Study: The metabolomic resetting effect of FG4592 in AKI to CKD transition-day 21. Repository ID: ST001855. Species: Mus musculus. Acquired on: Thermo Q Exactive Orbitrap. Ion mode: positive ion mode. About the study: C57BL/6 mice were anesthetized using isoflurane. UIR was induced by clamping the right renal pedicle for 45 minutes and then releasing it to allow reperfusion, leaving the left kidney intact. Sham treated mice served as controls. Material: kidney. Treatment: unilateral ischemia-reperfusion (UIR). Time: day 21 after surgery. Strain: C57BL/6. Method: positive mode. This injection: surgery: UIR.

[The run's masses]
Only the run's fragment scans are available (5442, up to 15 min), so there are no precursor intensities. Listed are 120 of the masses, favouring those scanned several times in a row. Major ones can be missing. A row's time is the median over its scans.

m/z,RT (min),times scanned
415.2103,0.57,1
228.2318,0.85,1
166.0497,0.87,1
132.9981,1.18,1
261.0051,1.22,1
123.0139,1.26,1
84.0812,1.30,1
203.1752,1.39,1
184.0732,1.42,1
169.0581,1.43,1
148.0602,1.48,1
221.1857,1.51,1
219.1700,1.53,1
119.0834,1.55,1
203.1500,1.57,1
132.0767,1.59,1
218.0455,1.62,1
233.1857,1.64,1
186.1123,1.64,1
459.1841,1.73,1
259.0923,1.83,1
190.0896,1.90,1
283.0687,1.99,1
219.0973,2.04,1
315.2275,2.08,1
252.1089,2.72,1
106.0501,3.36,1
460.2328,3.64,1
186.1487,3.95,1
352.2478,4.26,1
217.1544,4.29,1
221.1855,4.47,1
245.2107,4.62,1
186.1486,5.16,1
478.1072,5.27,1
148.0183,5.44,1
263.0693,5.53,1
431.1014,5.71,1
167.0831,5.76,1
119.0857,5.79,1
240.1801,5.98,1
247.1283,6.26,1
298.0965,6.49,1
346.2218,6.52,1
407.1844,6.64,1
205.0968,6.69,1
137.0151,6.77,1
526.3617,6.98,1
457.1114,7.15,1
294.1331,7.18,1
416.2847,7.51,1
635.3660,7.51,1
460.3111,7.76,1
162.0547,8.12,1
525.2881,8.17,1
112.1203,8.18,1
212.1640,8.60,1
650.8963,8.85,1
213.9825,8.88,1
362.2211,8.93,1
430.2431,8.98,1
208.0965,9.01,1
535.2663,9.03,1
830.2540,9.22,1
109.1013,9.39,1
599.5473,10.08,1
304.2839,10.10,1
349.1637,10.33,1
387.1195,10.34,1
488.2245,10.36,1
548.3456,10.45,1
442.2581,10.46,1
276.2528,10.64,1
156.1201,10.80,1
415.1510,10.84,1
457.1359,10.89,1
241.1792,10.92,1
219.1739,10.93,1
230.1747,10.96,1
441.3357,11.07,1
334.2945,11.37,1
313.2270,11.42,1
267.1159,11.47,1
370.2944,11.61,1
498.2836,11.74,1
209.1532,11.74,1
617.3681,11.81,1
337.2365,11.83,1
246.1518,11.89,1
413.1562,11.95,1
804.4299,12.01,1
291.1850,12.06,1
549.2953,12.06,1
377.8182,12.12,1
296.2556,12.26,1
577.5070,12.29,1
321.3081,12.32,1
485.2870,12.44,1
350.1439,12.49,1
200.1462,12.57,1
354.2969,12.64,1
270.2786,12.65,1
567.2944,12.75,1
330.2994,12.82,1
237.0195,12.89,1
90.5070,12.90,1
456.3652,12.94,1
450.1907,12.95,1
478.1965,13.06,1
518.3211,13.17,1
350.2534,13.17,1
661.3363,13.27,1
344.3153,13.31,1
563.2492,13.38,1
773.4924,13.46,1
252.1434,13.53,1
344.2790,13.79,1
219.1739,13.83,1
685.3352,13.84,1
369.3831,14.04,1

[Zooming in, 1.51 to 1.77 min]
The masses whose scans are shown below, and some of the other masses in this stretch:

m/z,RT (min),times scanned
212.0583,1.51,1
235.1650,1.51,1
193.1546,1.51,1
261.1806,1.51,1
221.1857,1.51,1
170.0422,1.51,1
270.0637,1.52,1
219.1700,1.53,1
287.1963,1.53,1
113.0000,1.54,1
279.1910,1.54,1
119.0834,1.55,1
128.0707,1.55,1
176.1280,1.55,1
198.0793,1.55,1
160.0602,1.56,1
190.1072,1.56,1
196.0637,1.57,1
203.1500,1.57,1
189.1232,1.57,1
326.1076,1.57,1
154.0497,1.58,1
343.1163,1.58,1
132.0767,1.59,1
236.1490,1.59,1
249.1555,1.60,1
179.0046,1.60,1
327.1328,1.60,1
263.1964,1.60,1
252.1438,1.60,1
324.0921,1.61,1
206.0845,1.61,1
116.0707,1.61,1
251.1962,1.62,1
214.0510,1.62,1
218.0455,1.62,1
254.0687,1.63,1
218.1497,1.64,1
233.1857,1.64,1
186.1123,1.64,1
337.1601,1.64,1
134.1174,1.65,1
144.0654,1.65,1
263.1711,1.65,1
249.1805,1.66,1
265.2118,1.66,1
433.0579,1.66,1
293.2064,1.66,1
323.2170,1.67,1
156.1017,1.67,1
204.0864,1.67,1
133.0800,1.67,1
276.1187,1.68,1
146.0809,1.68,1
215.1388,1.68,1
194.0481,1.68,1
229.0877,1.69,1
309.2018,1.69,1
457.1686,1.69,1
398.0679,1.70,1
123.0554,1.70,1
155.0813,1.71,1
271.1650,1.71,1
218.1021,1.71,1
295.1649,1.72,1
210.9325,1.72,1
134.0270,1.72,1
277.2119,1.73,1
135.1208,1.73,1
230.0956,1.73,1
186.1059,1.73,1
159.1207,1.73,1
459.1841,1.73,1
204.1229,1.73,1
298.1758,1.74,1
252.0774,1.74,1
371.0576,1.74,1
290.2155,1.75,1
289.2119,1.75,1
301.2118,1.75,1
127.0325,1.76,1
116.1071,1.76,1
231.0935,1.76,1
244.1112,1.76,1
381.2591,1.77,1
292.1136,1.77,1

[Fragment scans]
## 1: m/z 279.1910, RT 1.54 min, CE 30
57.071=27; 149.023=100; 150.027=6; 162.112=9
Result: Best ion formula, uncertain: C12H27N2O5+. This ion alone may not settle the call. The spectrum may be mixed.

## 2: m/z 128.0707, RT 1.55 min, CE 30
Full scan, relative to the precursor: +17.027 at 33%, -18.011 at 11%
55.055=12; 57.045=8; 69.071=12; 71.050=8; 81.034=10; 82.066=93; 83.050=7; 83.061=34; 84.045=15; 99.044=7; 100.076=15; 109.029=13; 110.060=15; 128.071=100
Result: Likely formula C6H9NO2 ([M+H]+, ion C6H10NO2+). (p = 0.74).
Assigned peaks: 55.055 C4H7+ (C2H3NO2 lost) | 69.071 C5H9+ (CHNO2 lost) | 71.050 C4H7O+ (C2H3NO lost) | 81.034 C5H5O+ (CH5NO lost) | 82.066 C5H8N+ (CH2O2 lost) | 83.050 C5H7O+ (CH3NO lost) | 84.045 C4H6NO+ (C2H4O lost) | 99.044 C5H7O2+ (CH3N lost) | 100.076 C5H10NO+ (CO lost) | 110.060 C6H8NO+ (H2O lost) | 128.071 C6H10NO2+ precursor

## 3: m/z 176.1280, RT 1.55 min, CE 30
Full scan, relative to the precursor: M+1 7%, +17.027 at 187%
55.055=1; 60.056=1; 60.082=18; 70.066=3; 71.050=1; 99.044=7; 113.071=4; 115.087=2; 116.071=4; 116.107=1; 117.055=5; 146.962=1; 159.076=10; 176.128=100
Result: Likely formula C8H17NO3 ([M+H]+, ion C8H18NO3+). (p = 0.78).
Assigned peaks: 55.055 C4H7+ | 60.082 C3H10N+ | 70.066 C4H8N+ | 71.050 C4H7O+ | 99.044 C5H7O2+ | 116.071 C5H10NO2+ (C3H8O lost) | 116.107 C6H14NO+ (C2H4O2 lost) | 117.055 C5H9O3+ (C3H9N lost) | 176.128 C8H18NO3+ precursor

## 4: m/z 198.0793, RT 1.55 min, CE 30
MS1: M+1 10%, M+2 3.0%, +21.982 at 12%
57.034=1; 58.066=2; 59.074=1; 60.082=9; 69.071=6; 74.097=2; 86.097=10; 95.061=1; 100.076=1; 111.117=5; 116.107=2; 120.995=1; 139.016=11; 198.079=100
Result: Small ions: 116.107 C6H14NO+, 95.061 C5H7N2+, 86.097 C5H12N+, 74.097 C4H12N+, 69.071 C5H9+. Commonly read as 86.097 (leucine or isoleucine immonium), though other structures fit.

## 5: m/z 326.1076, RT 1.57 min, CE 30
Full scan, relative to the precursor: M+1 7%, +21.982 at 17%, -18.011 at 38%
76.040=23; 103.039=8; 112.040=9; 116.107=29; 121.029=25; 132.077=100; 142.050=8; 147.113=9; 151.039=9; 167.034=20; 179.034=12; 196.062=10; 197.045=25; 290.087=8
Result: [M+H]+ of C11H19NO10; best candidate, uncertain: N-Glycolylneuraminic acid, O=C(CO)NC1C(O)CC(O)(C(=O)O)OC1C(O)C(O)CO. (p = 0.62).
Assigned peaks: 76.040 C2H6NO2+ | 103.039 C4H7O3+ | 112.040 C5H6NO2+ | 116.107 C6H14NO+ | 121.029 C7H5O2+ | 142.050 C6H8NO3+ | 151.039 C8H7O3+ | 167.034 C8H7O4+ | 179.034 C9H7O4+ | 197.045 C9H9O5+ | 290.087 C11H16NO8+ (2 H2O lost)
Candidates for C11H19NO10 [M+H]+, with the chance of each: N-Glycolylneuraminic acid, O=C(CO)NC1C(O)CC(O)(C(=O)O)OC1C(O)C(O)CO: 62% | O=C(CO)NC1C(O)CC(O)(C(=O)O)OC(C(O)CO)C1O: 6% | NC1C(O)CC(OC(=O)CO)(C(=O)O)OC1C(O)C(O)CO: 5% | O=C(CO)NC1(O)C(O)CC(C(=O)O)OC1C(O)C(O)CO: 5% | O=C(CO)NC(C(O)CC(=O)C(=O)O)C(O)C(O)C(O)CO: 4% | not listed: 18%

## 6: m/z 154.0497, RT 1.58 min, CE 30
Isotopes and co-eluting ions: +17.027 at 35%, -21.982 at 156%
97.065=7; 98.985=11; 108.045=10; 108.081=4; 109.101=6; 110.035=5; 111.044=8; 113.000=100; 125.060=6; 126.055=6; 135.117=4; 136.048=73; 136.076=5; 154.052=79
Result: Small ions: 126.055 C6H8NO2+, 111.044 C6H7O2+, 110.035 C4H4N3O+, 108.045 C6H6NO+.

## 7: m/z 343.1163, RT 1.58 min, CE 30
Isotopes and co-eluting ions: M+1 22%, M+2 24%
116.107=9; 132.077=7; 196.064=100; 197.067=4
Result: Small ions: 116.107 C6H14NO+. Formula candidates: C14H20ClN4O4+, score 0.10.

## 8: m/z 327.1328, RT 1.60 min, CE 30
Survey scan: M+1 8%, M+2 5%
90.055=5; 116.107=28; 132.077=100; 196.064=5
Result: Formula candidates: C10H23N4O6S+, score 0.89. If right, neutral C10H22N4O6S, [M+H]+. If C10H23N4O6S+: assigned ions: 196.064 C6H14NO4S+, 132.077 C4H10N3O2+, 116.107 C6H14NO+, 90.055 C3H8NO2+.

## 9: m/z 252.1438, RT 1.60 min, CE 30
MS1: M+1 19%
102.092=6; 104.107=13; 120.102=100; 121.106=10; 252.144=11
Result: Likely formula C10H22NO6 ([M]+, ion C10H22NO6+). This scan alone may not settle the call. (p = 0.74).
Assigned peaks: 102.092 C5H12NO+ | 104.107 C5H14NO+ | 120.102 C5H14NO2+ | 252.144 C10H22NO6+ precursor
Candidates for C10H22NO6 [M]+, with the chance of each: C[N+](C)(C)CCOC(=O)C(O)C(O)C(O)CO (in silico): 14% | not listed: 86%

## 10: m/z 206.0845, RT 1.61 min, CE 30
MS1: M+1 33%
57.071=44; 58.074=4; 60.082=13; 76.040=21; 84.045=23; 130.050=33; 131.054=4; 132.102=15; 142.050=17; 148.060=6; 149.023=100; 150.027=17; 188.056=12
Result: Small ions: 132.102 C6H14NO2+, 130.050 C5H8NO3+, 84.045 C4H6NO+, 76.040 C2H6NO2+. Commonly read as 84.045 (glutamate or glutamine fragment), though other structures fit.

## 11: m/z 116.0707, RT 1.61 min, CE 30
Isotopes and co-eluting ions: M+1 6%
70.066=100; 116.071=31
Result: Ion formula C5H10NO2+; adduct and structure open. (p = 1.00). Likely class: Carboxylic acids and derivatives. Possibly formed in the source.
Assigned peaks: 70.066 C4H8N+ (CH2O2 lost) | 116.071 C5H10NO2+ precursor

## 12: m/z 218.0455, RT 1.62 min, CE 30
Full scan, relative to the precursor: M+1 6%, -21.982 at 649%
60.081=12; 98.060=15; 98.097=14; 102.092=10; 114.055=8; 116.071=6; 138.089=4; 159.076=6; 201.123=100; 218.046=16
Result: Ion formula C6H13NNaO4S+; adduct and structure open. This ion alone may not settle the call. Some main peaks are unassigned, so the spectrum may be mixed.

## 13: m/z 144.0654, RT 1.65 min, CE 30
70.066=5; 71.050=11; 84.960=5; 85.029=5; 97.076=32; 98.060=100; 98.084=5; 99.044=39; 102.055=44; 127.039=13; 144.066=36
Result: Ion formula C6H10NO3+; adduct and structure open. (p = 0.97).
Assigned peaks: 70.066 C4H8N+ (C2H2O3 lost) | 71.050 C4H7O+ (C2H3NO2 lost) | 85.029 C4H5O2+ (C2H5NO lost) | 98.060 C5H8NO+ (CH2O2 lost) | 99.044 C5H7O2+ (CH3NO lost) | 102.055 C4H8NO2+ (C2H2O lost) | 127.039 C6H7O3+ (NH3 lost) | 144.066 C6H10NO3+ precursor
Candidates for C6H9NO3 [M+H]+, with the chance of each: NC(=O)CC=CCC(=O)O (in silico): 9% | CC(=O)C=CC(N)C(=O)O: 6% | O=C1CCCC(C(=O)O)N1: 5% | not listed: 80%

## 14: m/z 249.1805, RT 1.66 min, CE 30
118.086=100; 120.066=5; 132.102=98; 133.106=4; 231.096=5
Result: Best ion formula, uncertain: C11H25N2O4+. (p = 0.78).
Assigned peaks: 118.086 C5H12NO2+ | 120.066 C4H10NO3+ | 132.102 C6H14NO2+

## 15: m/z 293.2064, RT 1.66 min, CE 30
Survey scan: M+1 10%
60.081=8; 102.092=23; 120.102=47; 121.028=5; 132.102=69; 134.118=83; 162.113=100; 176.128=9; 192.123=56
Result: Formula candidates: C13H29N2O5+, score 0.72. If C13H29N2O5+: peaks explained: 192.123 C8H18NO4+, 176.128 C8H18NO3+, 162.113 C7H16NO3+, 134.118 C6H16NO2+, 132.102 C6H14NO2+, 121.028 C7H5O2+, 120.102 C5H14NO2+, 102.092 C5H12NO+, 60.081 C3H10N+.

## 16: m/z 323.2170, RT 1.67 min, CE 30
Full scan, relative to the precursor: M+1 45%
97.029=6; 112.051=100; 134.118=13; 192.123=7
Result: Small ions: 134.118 C6H16NO2+, 112.051 C4H6N3O+, 97.029 C5H5O2+.

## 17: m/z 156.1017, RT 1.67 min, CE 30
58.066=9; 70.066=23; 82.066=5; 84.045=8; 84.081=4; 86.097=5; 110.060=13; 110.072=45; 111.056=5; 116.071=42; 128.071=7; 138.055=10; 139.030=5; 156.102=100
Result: Best ion formula, uncertain: C8H14NO2+. (p = 0.77) The spectrum may be mixed.
Assigned peaks: 58.066 C3H8N+ (C5H6O2 lost) | 70.066 C4H8N+ (C4H6O2 lost) | 82.066 C5H8N+ (C3H6O2 lost) | 84.045 C4H6NO+ (C4H8O lost) | 84.081 C5H10N+ (C3H4O2 lost) | 86.097 C5H12N+ (C3H2O2 lost) | 110.060 C6H8NO+ (C2H6O lost) | 116.071 C5H10NO2+ (C3H4 lost) | 128.071 C6H10NO2+ (C2H4 lost) | 156.102 C8H14NO2+ precursor

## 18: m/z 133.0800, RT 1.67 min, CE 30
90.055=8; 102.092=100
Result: Ion formula C4H10N3O2+; adduct and structure open. The selected precursor is its M+1 isotope peak. The spectrum may be mixed.

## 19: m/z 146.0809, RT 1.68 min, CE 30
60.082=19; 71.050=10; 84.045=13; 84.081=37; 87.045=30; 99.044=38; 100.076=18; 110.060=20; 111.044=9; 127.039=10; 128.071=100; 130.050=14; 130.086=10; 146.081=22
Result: Likely formula C6H11NO3 ([M+H]+, ion C6H12NO3+). (p = 0.78) The spectrum may be mixed.
Assigned peaks: 60.082 C3H10N+ (C3H2O3 lost) | 71.050 C4H7O+ (C2H5NO2 lost) | 84.045 C4H6NO+ (C2H6O2 lost) | 84.081 C5H10N+ (CH2O3 lost) | 87.045 C4H7O2+ (C2H5NO lost) | 99.044 C5H7O2+ (CH5NO lost) | 100.076 C5H10NO+ (CH2O2 lost) | 110.060 C6H8NO+ (2 H2O lost) | 111.044 C6H7O2+ (H2O + NH3 lost) | 128.071 C6H10NO2+ (H2O lost) | 130.050 C5H8NO3+ (CH4 lost) | 146.081 C6H12NO3+ precursor

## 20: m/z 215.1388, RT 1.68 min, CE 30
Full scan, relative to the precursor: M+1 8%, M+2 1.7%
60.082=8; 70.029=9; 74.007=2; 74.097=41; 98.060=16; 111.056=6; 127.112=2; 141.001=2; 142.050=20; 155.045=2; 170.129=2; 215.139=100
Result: Best ion formula, uncertain: C10H19N2O3+. (p = 0.78).
Assigned peaks: 60.082 C3H10N+ | 70.029 C3H4NO+ | 74.097 C4H12N+ | 98.060 C5H8NO+ | 111.056 C5H7N2O+ | 127.112 C8H15O+ (C2H4N2O2 lost) | 142.050 C6H8NO3+ (C4H11N lost) | 215.139 C10H19N2O3+ precursor

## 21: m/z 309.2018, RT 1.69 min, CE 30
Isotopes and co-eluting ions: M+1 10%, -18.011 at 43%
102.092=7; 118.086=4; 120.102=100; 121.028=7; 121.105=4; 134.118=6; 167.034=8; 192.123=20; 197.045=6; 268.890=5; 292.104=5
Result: Formula candidates: C13H29N2O6+, score 0.59. If C13H29N2O6+: fragment formulas: 192.123 C8H18NO4+, 167.034 C8H7O4+, 134.118 C6H16NO2+, 121.028 C7H5O2+, 120.102 C5H14NO2+, 118.086 C5H12NO2+, 102.092 C5H12NO+.

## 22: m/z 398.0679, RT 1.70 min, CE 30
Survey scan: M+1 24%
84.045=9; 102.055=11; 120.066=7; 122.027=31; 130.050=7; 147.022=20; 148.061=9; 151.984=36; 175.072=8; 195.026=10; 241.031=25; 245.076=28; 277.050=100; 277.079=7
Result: Best ion formula, uncertain: C12H20N3O8S2+. (p = 0.51).
Assigned peaks: 84.045 C4H6NO+ | 102.055 C4H8NO2+ | 120.066 C4H10NO3+ | 122.027 C3H8NO2S+ | 130.050 C5H8NO3+ | 148.061 C5H10NO4+ | 175.072 C6H11N2O4+ | 241.031 C6H13N2O4S2+ | 277.050 C9H13N2O6S+

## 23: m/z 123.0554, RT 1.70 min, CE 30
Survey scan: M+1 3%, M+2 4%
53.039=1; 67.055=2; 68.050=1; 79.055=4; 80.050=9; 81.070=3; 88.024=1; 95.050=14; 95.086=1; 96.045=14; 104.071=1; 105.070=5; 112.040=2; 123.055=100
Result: Ion formula C6H7N2O+; adduct and structure open.

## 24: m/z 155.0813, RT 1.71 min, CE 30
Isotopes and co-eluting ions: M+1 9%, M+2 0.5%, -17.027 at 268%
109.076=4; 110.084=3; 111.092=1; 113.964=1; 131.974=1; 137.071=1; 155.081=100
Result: Ion formula C7H11N2O2+; adduct and structure open. (p = 1.00).
Assigned peaks: 109.076 C6H9N2+ (CH2O2 lost) | 111.092 C6H11N2+ (CO2 lost) | 137.071 C7H9N2O+ (H2O lost) | 155.081 C7H11N2O2+ precursor

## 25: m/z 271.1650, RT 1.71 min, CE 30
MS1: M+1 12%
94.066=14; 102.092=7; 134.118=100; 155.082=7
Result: Best ion formula, uncertain: C13H23N2O4+. (p = 0.58).
Assigned peaks: 94.066 C6H8N+ | 102.092 C5H12NO+ | 134.118 C6H16NO2+ | 155.082 C7H11N2O2+

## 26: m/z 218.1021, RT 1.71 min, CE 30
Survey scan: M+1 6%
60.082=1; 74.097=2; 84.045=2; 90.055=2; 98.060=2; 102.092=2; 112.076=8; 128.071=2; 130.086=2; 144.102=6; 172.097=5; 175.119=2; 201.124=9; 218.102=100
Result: Likely formula C9H15NO5 ([M+H]+, ion C9H16NO5+). (p = 0.82).
Assigned peaks: 60.082 C3H10N+ | 74.097 C4H12N+ | 84.045 C4H6NO+ | 90.055 C3H8NO2+ | 98.060 C5H8NO+ | 102.092 C5H12NO+ | 112.076 C6H10NO+ | 128.071 C6H10NO2+ (C3H6O3 lost) | 130.086 C6H12NO2+ (C3H4O3 lost) | 144.102 C7H14NO2+ (C2H2O3 lost) | 172.097 C8H14NO3+ (CH2O2 lost) | 218.102 C9H16NO5+ precursor

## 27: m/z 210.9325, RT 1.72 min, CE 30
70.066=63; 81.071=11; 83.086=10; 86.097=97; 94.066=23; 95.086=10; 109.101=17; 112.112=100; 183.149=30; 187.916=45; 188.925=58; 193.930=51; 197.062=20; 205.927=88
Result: Unknown. The spectrum may be mixed.

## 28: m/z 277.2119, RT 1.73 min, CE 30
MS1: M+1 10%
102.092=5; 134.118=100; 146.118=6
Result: Best ion formula, uncertain: C13H29N2O4+. (p = 0.78).
Assigned peaks: 102.092 C5H12NO+ | 134.118 C6H16NO2+ | 146.118 C7H16NO2+

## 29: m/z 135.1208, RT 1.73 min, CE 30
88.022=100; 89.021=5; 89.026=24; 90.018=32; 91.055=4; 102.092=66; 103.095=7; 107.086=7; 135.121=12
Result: Ion formula C6H16NO2+; adduct and structure open. The selected precursor is its M+1 isotope peak. The spectrum may be mixed.

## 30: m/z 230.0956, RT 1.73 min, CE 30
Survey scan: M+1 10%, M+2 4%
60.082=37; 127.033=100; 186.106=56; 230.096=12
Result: Putatively Ergothioneine (C9H16N3O2S, [M]+): C[N+](C)(C)C(Cc1c[nH]c(=S)[nH]1)C(=O)O. Class: Organic acids and derivatives / Carboxylic acids and derivatives.
Assigned peaks: 60.082 C3H10N+ protonated trimethylamine | 127.033 C5H7N2S+ | 186.106 C8H16N3S+ (CO2 lost) | 230.096 C9H16N3O2S+ precursor

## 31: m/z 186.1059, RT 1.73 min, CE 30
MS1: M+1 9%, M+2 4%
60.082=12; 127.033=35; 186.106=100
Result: Ion formula C8H16N3S+; adduct and structure open. Possibly formed in the source. (p = 1.00).
Assigned peaks: 60.082 C3H10N+ | 127.033 C5H7N2S+ (C3H9N lost) | 186.106 C8H16N3S+ precursor

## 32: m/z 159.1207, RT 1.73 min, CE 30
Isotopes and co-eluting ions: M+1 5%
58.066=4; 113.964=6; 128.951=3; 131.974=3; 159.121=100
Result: Ion formula C8H16NO2+; adduct and structure open. The selected precursor is its M+1 isotope peak.

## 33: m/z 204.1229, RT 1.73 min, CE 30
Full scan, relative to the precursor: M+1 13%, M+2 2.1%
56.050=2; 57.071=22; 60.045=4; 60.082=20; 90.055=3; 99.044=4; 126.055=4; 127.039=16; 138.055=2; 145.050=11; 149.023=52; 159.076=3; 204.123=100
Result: Best ion formula, uncertain: C9H18NO4+. (p = 0.78).
Assigned peaks: 56.050 C3H6N+ | 57.071 C4H9+ | 60.045 C2H6NO+ | 60.082 C3H10N+ | 90.055 C3H8NO2+ | 99.044 C5H7O2+ | 126.055 C6H8NO2+ | 127.039 C6H7O3+ | 138.055 C7H8NO2+ | 145.050 C6H9O4+ (C3H9N lost) | 204.123 C9H18NO4+ precursor

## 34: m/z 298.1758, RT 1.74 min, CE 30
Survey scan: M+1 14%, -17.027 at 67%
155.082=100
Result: Best ion formula, uncertain: C14H24N3O4+. (p = 0.81).
Assigned peaks: 155.082 C7H11N2O2+

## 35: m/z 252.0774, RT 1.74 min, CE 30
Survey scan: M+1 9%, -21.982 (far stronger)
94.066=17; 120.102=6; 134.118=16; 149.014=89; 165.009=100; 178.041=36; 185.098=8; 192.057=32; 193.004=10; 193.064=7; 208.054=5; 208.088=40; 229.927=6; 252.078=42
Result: Likely formula C9H15N3O2S ([M+Na]+, ion C9H15N3NaO2S+). (p = 0.94). Likely class: Carboxylic acids and derivatives.
Assigned peaks: 94.066 C6H8N+ | 120.102 C5H14NO2+ | 149.014 C5H6N2NaS+ | 165.009 C5H6N2NaOS+ (C4H9NO lost) | 178.041 C6H9N3NaS+ (C3H6O2 lost) | 192.057 C7H11N3NaS+ (C2H4O2 lost) | 193.004 C6H6N2NaO2S+ (C3H9N lost) | 208.088 C8H15N3NaS+ (CO2 lost) | 252.078 C9H15N3NaO2S+ precursor

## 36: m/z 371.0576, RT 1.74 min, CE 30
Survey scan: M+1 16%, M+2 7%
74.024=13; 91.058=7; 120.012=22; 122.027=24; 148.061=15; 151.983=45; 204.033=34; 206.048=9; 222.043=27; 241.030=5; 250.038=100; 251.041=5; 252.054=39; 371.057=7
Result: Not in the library, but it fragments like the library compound (CC(NC(CSSCC(N)C(=O)O)C(=O)O)C(=O)O) offset by +58.0055 = +C2H2O2. That gives C11H18N2O8S2 ([M+H]+). The link is tentative.
Assigned peaks: 74.024 C2H4NO2+ | 120.012 C3H6NO2S+ | 122.027 C3H8NO2S+ | 148.061 C5H10NO4+ | 204.033 C7H10NO4S+ | 206.048 C7H12NO4S+ | 250.038 C8H12NO6S+ | 252.054 C8H14NO6S+ | 371.057 C11H19N2O8S2+ precursor

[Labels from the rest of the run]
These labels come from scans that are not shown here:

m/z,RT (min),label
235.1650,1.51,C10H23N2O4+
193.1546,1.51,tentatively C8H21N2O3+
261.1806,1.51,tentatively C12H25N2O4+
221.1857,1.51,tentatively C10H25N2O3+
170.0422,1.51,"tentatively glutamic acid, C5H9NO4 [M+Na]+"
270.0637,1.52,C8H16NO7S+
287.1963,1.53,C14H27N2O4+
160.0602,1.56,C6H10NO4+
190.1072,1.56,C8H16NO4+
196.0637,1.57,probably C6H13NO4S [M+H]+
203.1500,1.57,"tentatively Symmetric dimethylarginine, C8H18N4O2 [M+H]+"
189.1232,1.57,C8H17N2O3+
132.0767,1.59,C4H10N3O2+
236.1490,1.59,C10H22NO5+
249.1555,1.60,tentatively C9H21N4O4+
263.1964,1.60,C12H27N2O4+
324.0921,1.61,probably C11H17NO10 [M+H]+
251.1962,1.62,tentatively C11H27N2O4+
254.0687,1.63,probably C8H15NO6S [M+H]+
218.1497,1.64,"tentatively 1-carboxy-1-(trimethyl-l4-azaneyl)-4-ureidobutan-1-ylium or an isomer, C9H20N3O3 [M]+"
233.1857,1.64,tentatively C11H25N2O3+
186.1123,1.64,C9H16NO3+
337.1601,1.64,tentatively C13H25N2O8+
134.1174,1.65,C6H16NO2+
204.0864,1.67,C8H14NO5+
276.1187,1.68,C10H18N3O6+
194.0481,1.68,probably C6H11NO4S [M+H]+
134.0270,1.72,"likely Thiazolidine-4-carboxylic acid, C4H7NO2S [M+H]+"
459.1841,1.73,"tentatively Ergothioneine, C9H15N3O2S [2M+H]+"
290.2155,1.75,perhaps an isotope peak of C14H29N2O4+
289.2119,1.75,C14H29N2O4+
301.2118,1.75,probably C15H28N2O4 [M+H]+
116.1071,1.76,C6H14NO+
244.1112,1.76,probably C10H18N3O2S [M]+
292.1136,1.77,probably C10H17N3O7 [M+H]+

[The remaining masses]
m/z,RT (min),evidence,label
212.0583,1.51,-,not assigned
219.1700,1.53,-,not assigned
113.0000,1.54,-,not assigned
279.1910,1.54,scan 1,tentatively C12H27N2O5+ (the spectrum may be mixed)
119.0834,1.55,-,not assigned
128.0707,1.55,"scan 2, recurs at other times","probably C6H9NO2 [M+H]+ (perhaps background, or a peak's tail)"
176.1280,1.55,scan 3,probably C8H17NO3 [M+H]+
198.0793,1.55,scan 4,not assigned
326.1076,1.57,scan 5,"tentatively N-Glycolylneuraminic acid, C11H19NO10 [M+H]+"
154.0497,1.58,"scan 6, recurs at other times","not assigned (perhaps background, or a peak's tail)"
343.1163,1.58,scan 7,not assigned
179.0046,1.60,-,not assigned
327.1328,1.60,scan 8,not assigned
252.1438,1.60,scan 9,probably C10H22NO6 [M]+
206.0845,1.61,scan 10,not assigned
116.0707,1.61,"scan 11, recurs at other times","C5H10NO2+ (perhaps background, or a peak's tail)"
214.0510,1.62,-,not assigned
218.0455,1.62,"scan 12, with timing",probably [M+Na]+ of the molecule that gives 196.0637 (C6H13NO4S)
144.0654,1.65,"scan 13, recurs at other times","C6H10NO3+ (perhaps background, or a peak's tail)"
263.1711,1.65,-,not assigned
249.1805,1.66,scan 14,tentatively C11H25N2O4+
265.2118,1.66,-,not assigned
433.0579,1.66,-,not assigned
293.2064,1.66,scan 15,not assigned
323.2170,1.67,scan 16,not assigned
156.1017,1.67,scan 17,tentatively C8H14NO2+ (the spectrum may be mixed)
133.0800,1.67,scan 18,perhaps an isotope peak of C4H10N3O2+
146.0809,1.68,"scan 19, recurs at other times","probably C6H11NO3 [M+H]+ (the spectrum may be mixed) (perhaps background, or a peak's tail)"
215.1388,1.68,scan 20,tentatively C10H19N2O3+
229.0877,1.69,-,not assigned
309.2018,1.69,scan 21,not assigned
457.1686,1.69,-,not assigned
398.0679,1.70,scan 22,tentatively C12H20N3O8S2+
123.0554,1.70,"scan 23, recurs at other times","probably C6H7N2O+ (perhaps background, or a peak's tail)"
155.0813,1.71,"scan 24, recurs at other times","C7H11N2O2+ (perhaps background, or a peak's tail)"
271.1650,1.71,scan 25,tentatively C13H23N2O4+
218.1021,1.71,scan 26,probably C9H15NO5 [M+H]+
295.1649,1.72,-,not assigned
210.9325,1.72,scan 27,not assigned
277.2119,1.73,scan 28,tentatively C13H29N2O4+
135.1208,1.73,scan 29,perhaps an isotope peak of C6H16NO2+
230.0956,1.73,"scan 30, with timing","putatively Ergothioneine, C9H16N3O2S [M]+, though it may just be [M+H]+ of the molecule that gives 459.1841 (tentatively Ergothioneine)"
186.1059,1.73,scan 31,C8H16N3S+
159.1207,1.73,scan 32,perhaps an isotope peak of C8H16NO2+
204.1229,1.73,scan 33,tentatively C9H18NO4+
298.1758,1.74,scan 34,tentatively C14H24N3O4+
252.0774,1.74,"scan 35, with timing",probably [M+Na]+ of the molecule that gives 459.1841 (tentatively Ergothioneine)
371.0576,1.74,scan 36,probably C11H18N2O8S2 [M+H]+
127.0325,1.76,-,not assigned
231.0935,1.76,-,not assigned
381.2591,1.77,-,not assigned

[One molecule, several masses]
- At 1.57 min, 2 masses probably come from one molecule, C6H13NO4S: 196.0637 [M+H]+ and 218.0455 [M+Na]+.
- At 1.73 min, 2 masses probably come from one molecule, tentatively Ergothioneine (C9H15N3O2S): 459.1841 [2M+H]+ and 252.0774 [M+Na]+.